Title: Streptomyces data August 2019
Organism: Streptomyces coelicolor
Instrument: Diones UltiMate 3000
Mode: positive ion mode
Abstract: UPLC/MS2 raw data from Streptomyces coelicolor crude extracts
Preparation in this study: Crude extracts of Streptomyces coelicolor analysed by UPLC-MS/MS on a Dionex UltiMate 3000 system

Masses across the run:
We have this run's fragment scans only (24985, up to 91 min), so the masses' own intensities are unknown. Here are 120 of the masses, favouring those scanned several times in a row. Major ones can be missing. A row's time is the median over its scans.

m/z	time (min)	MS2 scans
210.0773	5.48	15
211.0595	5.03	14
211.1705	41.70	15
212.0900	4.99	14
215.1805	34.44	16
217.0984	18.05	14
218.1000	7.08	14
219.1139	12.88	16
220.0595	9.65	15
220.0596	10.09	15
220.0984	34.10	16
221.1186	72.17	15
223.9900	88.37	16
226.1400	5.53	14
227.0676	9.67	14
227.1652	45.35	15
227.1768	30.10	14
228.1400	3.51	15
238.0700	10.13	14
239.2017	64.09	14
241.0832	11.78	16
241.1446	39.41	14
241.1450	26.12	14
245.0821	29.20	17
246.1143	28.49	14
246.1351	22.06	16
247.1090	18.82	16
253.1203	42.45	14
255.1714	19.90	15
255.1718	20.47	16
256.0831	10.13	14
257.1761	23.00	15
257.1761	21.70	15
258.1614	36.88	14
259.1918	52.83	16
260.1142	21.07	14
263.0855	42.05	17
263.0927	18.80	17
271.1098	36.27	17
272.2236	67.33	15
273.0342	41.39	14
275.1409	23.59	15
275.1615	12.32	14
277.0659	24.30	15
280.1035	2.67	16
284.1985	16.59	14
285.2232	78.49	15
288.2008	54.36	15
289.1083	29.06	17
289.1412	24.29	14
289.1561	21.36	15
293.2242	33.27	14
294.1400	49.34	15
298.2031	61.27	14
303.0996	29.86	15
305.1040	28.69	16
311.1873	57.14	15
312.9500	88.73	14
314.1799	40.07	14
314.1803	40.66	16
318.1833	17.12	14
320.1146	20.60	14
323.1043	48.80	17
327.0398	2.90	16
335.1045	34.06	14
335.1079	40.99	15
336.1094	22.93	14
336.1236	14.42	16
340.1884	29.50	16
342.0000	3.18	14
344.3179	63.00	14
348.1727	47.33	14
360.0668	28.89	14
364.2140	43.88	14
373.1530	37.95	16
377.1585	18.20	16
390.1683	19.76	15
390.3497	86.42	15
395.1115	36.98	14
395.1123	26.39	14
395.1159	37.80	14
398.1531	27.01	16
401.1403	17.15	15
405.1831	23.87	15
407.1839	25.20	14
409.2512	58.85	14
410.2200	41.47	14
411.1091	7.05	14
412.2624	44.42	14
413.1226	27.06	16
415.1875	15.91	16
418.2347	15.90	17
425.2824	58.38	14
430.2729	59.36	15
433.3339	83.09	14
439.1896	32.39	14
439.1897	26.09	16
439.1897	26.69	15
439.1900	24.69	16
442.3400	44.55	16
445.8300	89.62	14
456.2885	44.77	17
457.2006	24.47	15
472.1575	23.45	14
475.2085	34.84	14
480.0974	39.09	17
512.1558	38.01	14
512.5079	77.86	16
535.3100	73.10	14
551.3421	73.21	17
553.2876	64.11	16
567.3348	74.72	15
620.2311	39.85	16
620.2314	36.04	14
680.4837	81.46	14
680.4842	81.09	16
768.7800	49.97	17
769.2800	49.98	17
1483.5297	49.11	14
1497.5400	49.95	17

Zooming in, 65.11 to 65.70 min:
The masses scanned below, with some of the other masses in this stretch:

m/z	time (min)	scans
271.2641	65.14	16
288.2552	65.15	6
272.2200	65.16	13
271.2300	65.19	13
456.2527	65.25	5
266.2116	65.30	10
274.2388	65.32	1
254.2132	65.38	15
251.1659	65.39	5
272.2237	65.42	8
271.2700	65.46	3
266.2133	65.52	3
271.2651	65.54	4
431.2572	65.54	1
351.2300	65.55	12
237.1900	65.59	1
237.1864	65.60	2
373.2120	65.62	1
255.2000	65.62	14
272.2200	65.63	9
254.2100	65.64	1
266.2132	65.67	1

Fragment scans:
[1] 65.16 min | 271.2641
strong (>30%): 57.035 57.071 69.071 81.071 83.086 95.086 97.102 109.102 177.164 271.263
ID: Likely formula C17H34O2 ([M+H]+, ion C17H35O2+). Confidence 0.93. Class: Fatty Acyls.
Assigned peaks:
- 57.035: C3H5O+
- 57.071: C4H9+
- 69.071: C5H9+
- 81.071: C6H9+
- 83.086: C6H11+
- 95.086: C7H11+
- 97.102: C7H13+
- 109.102: C8H13+
- 271.263: C17H35O2+ precursor

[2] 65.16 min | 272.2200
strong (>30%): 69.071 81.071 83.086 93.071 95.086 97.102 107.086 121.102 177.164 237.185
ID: Small ions: 69.071 C5H9+.

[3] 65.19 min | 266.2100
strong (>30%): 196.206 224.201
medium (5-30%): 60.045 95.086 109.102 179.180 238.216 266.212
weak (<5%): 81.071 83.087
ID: Small ions: 60.045 C2H6NO+.

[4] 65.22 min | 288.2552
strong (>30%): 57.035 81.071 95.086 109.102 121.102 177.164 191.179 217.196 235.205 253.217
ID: Likely formula C16H30O3 ([M+NH4]+, ion C16H34NO3+). Confidence 0.99.
Assigned peaks:
- 57.035: C3H5O+
- 81.071: C6H9+
- 95.086: C7H11+
- 109.102: C8H13+
- 121.102: C9H13+
- 177.164: C13H21+
- 191.179: C14H23+
- 217.196: C16H25+
- 235.205: C16H27O+
- 253.217: C16H29O2+

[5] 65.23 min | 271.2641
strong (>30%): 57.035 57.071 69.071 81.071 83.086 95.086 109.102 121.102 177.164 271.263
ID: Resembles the [M+H]+ spectrum of FA 18:1 (m/z 283.2632); the precursor differs by -C. 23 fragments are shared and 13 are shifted. That gives C17H34O2 ([M+H]+). The link is tentative.
Assigned peaks:
- 57.035: C3H5O+
- 57.071: C4H9+
- 69.071: C5H9+
- 81.071: C6H9+
- 83.086: C6H11+
- 95.086: C7H11+
- 109.102: C8H13+
- 121.102: C9H13+
- 271.263: C17H35O2+ precursor

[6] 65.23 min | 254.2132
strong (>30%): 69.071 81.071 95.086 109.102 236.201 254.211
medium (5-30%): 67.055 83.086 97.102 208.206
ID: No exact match. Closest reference: 2-hydroxypentadecanal oxime, CCCCCCCCCCCCCC(O)C=NO ([M+H]+ 258.2428), shifted by -4.0313 (-H4). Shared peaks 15, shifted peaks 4. Ion C15H28NO2+, neutral C15H27NO2. The link is tentative.
Assigned peaks:
- 67.055: C5H7+
- 69.071: C5H9+
- 81.071: C6H9+
- 83.086: C6H11+
- 95.086: C7H11+
- 97.102: C7H13+
- 109.102: C8H13+
- 236.201: C15H26NO+
- 254.211: C15H28NO2+ precursor

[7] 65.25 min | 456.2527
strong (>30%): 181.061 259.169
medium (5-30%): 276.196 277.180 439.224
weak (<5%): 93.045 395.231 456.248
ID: Composition C25H34N3O5+; not identified further. Confidence 1.00.
Assigned peaks:
- 93.045: C5H5N2+
- 181.061: C8H9N2O3+
- 259.169: C17H23O2+
- 276.196: C17H26NO2+
- 277.180: C17H25O3+
- 439.224: C25H31N2O5+
- 456.248: C25H34N3O5+ precursor

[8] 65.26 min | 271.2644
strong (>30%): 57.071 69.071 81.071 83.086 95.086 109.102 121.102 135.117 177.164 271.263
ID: Likely formula C17H34O2 ([M+H]+, ion C17H35O2+). Confidence 0.94. Class: Fatty Acyls.
Assigned peaks:
- 57.071: C4H9+
- 69.071: C5H9+
- 81.071: C6H9+
- 83.086: C6H11+
- 95.086: C7H11+
- 109.102: C8H13+
- 121.102: C9H13+
- 135.117: C10H15+
- 271.263: C17H35O2+ precursor

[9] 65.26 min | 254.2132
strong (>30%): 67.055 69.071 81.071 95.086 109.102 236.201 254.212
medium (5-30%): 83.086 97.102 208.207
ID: Composition C15H28NO2+; not identified further. Confidence 0.99.
Assigned peaks:
- 67.055: C5H7+
- 69.071: C5H9+
- 81.071: C6H9+
- 83.086: C6H11+
- 95.086: C7H11+
- 97.102: C7H13+
- 109.102: C8H13+
- 208.207: C14H26N+
- 236.201: C15H26NO+
- 254.212: C15H28NO2+ precursor

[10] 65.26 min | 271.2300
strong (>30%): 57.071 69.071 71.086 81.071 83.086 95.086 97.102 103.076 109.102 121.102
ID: Composition C16H31O3+; not identified further. Confidence 0.97.
Assigned peaks:
- 57.071: C4H9+
- 69.071: C5H9+
- 71.086: C5H11+
- 81.071: C6H9+
- 83.086: C6H11+
- 95.086: C7H11+
- 97.102: C7H13+
- 103.076: C5H11O2+
- 109.102: C8H13+
- 121.102: C9H13+

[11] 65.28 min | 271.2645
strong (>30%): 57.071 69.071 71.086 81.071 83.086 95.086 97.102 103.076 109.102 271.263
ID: Likely formula C17H34O2 ([M+H]+, ion C17H35O2+). Confidence 0.95. Class: Fatty Acyls.
Assigned peaks:
- 57.071: C4H9+
- 69.071: C5H9+
- 71.086: C5H11+
- 81.071: C6H9+
- 83.086: C6H11+
- 95.086: C7H11+
- 97.102: C7H13+
- 103.076: C5H11O2+
- 109.102: C8H13+
- 271.263: C17H35O2+ precursor

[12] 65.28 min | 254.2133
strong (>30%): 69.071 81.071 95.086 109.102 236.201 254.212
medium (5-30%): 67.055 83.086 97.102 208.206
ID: Level 3: related to the [M+H]+ ion of 2-hydroxypentadecanal oxime, CCCCCCCCCCCCCC(O)C=NO, with -H4 (-4.0313 Da). (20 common, 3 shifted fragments) Likely C15H27NO2, observed as [M+H]+. The formula is firmer than the structure.
Assigned peaks:
- 67.055: C5H7+
- 69.071: C5H9+
- 81.071: C6H9+
- 83.086: C6H11+
- 95.086: C7H11+
- 97.102: C7H13+
- 109.102: C8H13+
- 236.201: C15H26NO+
- 254.212: C15H28NO2+ precursor

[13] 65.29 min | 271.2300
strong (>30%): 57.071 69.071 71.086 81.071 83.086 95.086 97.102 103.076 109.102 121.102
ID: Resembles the [M+H]+ spectrum of FA 14:1 (m/z 227.2006); the precursor differs by +C2H4O. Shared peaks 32, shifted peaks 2. That gives C16H30O3 ([M+H]+). The formula is firmer than the structure.
Assigned peaks:
- 57.071: C4H9+
- 69.071: C5H9+
- 71.086: C5H11+
- 81.071: C6H9+
- 83.086: C6H11+
- 95.086: C7H11+
- 97.102: C7H13+
- 103.076: C5H11O2+
- 109.102: C8H13+
- 121.102: C9H13+

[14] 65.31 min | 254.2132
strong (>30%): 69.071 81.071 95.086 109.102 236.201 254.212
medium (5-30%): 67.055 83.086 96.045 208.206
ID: Composition C15H28NO2+; not identified further. Confidence 0.99.
Assigned peaks:
- 67.055: C5H7+
- 69.071: C5H9+
- 81.071: C6H9+
- 83.086: C6H11+
- 95.086: C7H11+
- 96.045: C5H6NO+
- 109.102: C8H13+
- 208.206: C14H26N+
- 236.201: C15H26NO+
- 254.212: C15H28NO2+ precursor

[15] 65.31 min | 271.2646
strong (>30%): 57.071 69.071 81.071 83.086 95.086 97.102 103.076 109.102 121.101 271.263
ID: Likely formula C17H34O2 ([M+H]+, ion C17H35O2+). Confidence 0.94. Class: Fatty Acyls.
Assigned peaks:
- 57.071: C4H9+
- 69.071: C5H9+
- 81.071: C6H9+
- 83.086: C6H11+
- 95.086: C7H11+
- 97.102: C7H13+
- 103.076: C5H11O2+
- 109.102: C8H13+
- 121.101: C9H13+
- 271.263: C17H35O2+ precursor

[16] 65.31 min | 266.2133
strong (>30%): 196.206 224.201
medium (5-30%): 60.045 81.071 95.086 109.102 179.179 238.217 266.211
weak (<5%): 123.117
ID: Composition C16H28NO2+; not identified further. Confidence 0.93.
Assigned peaks:
- 60.045: C2H6NO+
- 81.071: C6H9+
- 95.086: C7H11+
- 109.102: C8H13+
- 179.179: C13H23+
- 196.206: C13H26N+
- 224.201: C14H26NO+
- 238.217: C15H28NO+
- 266.211: C16H28NO2+ precursor

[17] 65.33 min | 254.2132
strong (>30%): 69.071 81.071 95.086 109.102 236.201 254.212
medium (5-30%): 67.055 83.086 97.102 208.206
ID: Composition C15H28NO2+; not identified further. Confidence 0.99.
Assigned peaks:
- 67.055: C5H7+
- 69.071: C5H9+
- 81.071: C6H9+
- 83.086: C6H11+
- 95.086: C7H11+
- 97.102: C7H13+
- 109.102: C8H13+
- 208.206: C14H26N+
- 236.201: C15H26NO+
- 254.212: C15H28NO2+ precursor

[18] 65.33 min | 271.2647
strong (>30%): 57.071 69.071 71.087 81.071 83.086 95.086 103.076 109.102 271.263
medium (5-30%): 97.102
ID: Likely formula C17H34O2 ([M+H]+, ion C17H35O2+). Confidence 0.95. Class: Fatty Acyls.
Assigned peaks:
- 57.071: C4H9+
- 69.071: C5H9+
- 71.087: C5H11+
- 81.071: C6H9+
- 83.086: C6H11+
- 95.086: C7H11+
- 97.102: C7H13+
- 103.076: C5H11O2+
- 109.102: C8H13+
- 271.263: C17H35O2+ precursor

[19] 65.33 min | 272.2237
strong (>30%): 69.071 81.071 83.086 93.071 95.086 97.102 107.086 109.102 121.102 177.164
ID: Likely formula C15H26O3 ([M+NH4]+, ion C15H30NO3+). Confidence 0.95.
Assigned peaks:
- 69.071: C5H9+
- 81.071: C6H9+
- 83.086: C6H11+
- 93.071: C7H9+
- 95.086: C7H11+
- 97.102: C7H13+
- 107.086: C8H11+
- 109.102: C8H13+
- 121.102: C9H13+
- 177.164: C13H21+

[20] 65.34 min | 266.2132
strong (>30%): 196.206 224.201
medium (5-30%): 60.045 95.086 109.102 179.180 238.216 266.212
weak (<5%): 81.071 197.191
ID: Composition C16H28NO2+; not identified further. Confidence 0.93.
Assigned peaks:
- 60.045: C2H6NO+
- 95.086: C7H11+
- 109.102: C8H13+
- 179.180: C13H23+
- 196.206: C13H26N+
- 197.191: C13H25O+
- 224.201: C14H26NO+
- 238.216: C15H28NO+
- 266.212: C16H28NO2+ precursor

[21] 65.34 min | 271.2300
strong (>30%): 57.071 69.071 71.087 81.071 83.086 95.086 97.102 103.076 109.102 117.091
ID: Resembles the [M+H]+ spectrum of FA 14:1 (m/z 227.2006); the precursor differs by +C2H4O. (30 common, 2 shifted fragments) That gives C16H30O3 ([M+H]+). The formula is firmer than the structure.
Assigned peaks:
- 57.071: C4H9+
- 69.071: C5H9+
- 71.087: C5H11+
- 81.071: C6H9+
- 83.086: C6H11+
- 95.086: C7H11+
- 97.102: C7H13+
- 103.076: C5H11O2+
- 109.102: C8H13+
- 117.091: C6H13O2+

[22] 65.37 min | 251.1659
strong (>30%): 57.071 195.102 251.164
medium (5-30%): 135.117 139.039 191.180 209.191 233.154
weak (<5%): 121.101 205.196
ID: [M+H]+ of C15H22O3; best candidate, uncertain: 3,5-Di-Tert-Butyl-4-Hydroxybenzoic Acid, CC(C)(C)c1cc(C(=O)O)cc(C(C)(C)C)c1O. Confidence 0.67. Class: Benzene and substituted derivatives.
Candidates for C15H22O3 [M+H]+, with the chance of each:
- 3,5-Di-Tert-Butyl-4-Hydroxybenzoic Acid, CC(C)(C)c1cc(C(=O)O)cc(C(C)(C)C)c1O (67%)
- not listed (33%)
Assigned peaks:
- 57.071: C4H9+
- 121.101: C9H13+
- 135.117: C10H15+
- 139.039: C7H7O3+
- 195.102: C11H15O3+
- 233.154: C15H21O2+
- 251.164: C15H23O3+ precursor

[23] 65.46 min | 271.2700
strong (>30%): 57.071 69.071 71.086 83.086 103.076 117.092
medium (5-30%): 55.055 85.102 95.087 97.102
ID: Small ions: 71.086 C5H11+, 69.071 C5H9+, 57.071 C4H9+.

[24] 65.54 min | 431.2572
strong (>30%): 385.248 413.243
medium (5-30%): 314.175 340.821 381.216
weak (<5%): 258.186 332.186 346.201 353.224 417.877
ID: Best ion formula, uncertain: C24H35N2O5+. Confidence 0.82.
Assigned peaks:
- 314.175: C19H24NO3+
- 353.224: C22H29N2O2+
- 381.216: C23H29N2O3+
- 385.248: C23H33N2O3+
- 413.243: C24H33N2O4+

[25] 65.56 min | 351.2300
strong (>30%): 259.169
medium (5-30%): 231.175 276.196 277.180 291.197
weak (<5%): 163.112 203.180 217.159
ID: Best ion formula, uncertain: C19H31N2O4+. Confidence 0.85.
Assigned peaks:
- 163.112: C11H15O+
- 231.175: C16H23O+
- 259.169: C17H23O2+
- 276.196: C17H26NO2+
- 277.180: C17H25O3+
- 291.197: C18H27O3+

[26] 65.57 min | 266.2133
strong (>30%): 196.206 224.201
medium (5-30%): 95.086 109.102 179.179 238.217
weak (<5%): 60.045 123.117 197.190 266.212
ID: Composition C16H28NO2+; not identified further. Confidence 0.93.
Assigned peaks:
- 60.045: C2H6NO+
- 95.086: C7H11+
- 109.102: C8H13+
- 179.179: C13H23+
- 196.206: C13H26N+
- 224.201: C14H26NO+
- 238.217: C15H28NO+
- 266.212: C16H28NO2+ precursor

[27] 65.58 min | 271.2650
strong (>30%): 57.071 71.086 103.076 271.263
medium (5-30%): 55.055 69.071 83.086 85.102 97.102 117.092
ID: Likely formula C17H34O2 ([M+H]+, ion C17H35O2+). Confidence 0.99. Class: Fatty Acyls.
Candidates for C17H34O2 [M+H]+, with the chance of each:
- Methyl hexadecanoate, CCCCCCCCCCCCCCCC(=O)OC (38%)
- not listed (62%)
Assigned peaks:
- 55.055: C4H7+
- 57.071: C4H9+
- 69.071: C5H9+
- 71.086: C5H11+
- 83.086: C6H11+
- 85.102: C6H13+
- 97.102: C7H13+
- 103.076: C5H11O2+
- 117.092: C6H13O2+
- 271.263: C17H35O2+ precursor

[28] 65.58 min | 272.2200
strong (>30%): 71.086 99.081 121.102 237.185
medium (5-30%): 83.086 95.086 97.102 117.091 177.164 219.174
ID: Small ions: 71.086 C5H11+.

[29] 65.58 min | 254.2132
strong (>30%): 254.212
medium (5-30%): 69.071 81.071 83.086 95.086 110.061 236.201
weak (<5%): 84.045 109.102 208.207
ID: Composition C15H28NO2+; not identified further. Confidence 0.99.
Assigned peaks:
- 69.071: C5H9+
- 81.071: C6H9+
- 83.086: C6H11+
- 84.045: C4H6NO+
- 95.086: C7H11+
- 109.102: C8H13+
- 110.061: C6H8NO+
- 208.207: C14H26N+
- 236.201: C15H26NO+
- 254.212: C15H28NO2+ precursor

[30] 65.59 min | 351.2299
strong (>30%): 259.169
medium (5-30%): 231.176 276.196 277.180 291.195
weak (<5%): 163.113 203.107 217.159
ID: Best ion formula, uncertain: C19H31N2O4+. Confidence 0.85.
Assigned peaks:
- 163.113: C11H15O+
- 231.176: C16H23O+
- 259.169: C17H23O2+
- 276.196: C17H26NO2+
- 277.180: C17H25O3+
- 291.195: C18H27O3+

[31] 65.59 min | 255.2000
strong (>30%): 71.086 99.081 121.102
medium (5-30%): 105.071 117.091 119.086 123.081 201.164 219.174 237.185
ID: Unknown.

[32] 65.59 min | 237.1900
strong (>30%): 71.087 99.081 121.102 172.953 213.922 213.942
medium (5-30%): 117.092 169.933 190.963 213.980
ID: No confident match or formula.

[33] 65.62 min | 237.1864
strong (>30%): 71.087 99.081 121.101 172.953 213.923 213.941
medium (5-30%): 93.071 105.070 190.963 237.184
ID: Likely formula C15H24O2 ([M+H]+, ion C15H25O2+). Confidence 0.75.
Assigned peaks:
- 71.087: C5H11+
- 93.071: C7H9+
- 99.081: C6H11O+
- 105.070: C8H9+
- 121.101: C9H13+
- 237.184: C15H25O2+ precursor

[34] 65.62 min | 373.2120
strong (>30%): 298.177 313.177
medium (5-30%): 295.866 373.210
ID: Best ion formula, uncertain: C19H30N2NaO4+. Another ion of the same compound would help confirm this. Confidence 0.83.
Assigned peaks:
- 298.177: C17H25NNaO2+
- 313.177: C18H26NaO3+
- 373.210: C19H30N2NaO4+ precursor

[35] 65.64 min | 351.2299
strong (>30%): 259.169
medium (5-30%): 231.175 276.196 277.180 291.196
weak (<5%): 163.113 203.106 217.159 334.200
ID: Best ion formula, uncertain: C19H31N2O4+. Confidence 0.85.
Assigned peaks:
- 231.175: C16H23O+
- 259.169: C17H23O2+
- 276.196: C17H26NO2+
- 277.180: C17H25O3+
- 291.196: C18H27O3+

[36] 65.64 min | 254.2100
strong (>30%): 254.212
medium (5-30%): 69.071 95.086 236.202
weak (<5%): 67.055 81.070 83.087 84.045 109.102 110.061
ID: Small ions: 95.086 C7H11+, 81.070 C6H9+.

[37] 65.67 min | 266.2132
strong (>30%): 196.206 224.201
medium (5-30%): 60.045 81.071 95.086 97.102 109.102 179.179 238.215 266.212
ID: Composition C16H28NO2+; not identified further. Confidence 0.93.
Assigned peaks:
- 60.045: C2H6NO+
- 81.071: C6H9+
- 95.086: C7H11+
- 97.102: C7H13+
- 109.102: C8H13+
- 179.179: C13H23+
- 196.206: C13H26N+
- 224.201: C14H26NO+
- 266.212: C16H28NO2+ precursor

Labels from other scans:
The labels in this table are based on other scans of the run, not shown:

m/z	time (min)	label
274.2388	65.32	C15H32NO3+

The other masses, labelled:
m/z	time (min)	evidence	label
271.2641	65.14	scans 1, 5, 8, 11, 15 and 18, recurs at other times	probably C17H34O2 [M+H]+ (perhaps background, or a peak's tail)
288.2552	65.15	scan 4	probably C16H30O3 [M+NH4]+
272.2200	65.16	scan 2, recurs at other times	unknown (perhaps background, or a peak's tail)
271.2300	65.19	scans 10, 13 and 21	probably C16H30O3 [M+H]+
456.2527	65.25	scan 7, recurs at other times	C25H34N3O5+ (perhaps background, or a peak's tail)
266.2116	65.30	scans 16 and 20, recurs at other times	C16H28NO2+ (perhaps background, or a peak's tail)
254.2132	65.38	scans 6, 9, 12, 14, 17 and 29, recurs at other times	probably C15H27NO2 [M+H]+ (perhaps background, or a peak's tail)
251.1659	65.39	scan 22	tentatively 3,5-Di-Tert-Butyl-4-Hydroxybenzoic Acid, C15H22O3 [M+H]+, usually a lab contaminant
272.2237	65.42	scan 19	probably C15H26O3 [M+NH4]+
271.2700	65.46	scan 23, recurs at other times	unknown (perhaps background, or a peak's tail)
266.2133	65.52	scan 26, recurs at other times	C16H28NO2+ (perhaps background, or a peak's tail)
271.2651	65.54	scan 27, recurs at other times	probably C17H34O2 [M+H]+ (perhaps background, or a peak's tail)
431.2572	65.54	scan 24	tentatively C24H35N2O5+
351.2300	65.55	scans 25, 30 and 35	tentatively C19H31N2O4+
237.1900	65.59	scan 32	unknown
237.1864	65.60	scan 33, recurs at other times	probably C15H24O2 [M+H]+ (perhaps background, or a peak's tail)
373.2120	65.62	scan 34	tentatively C19H30N2NaO4+
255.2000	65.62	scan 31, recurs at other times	unknown (perhaps background, or a peak's tail)
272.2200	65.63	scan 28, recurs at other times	unknown (perhaps background, or a peak's tail)
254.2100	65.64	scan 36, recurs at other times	unknown (perhaps background, or a peak's tail)
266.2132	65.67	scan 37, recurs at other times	C16H28NO2+ (perhaps background, or a peak's tail)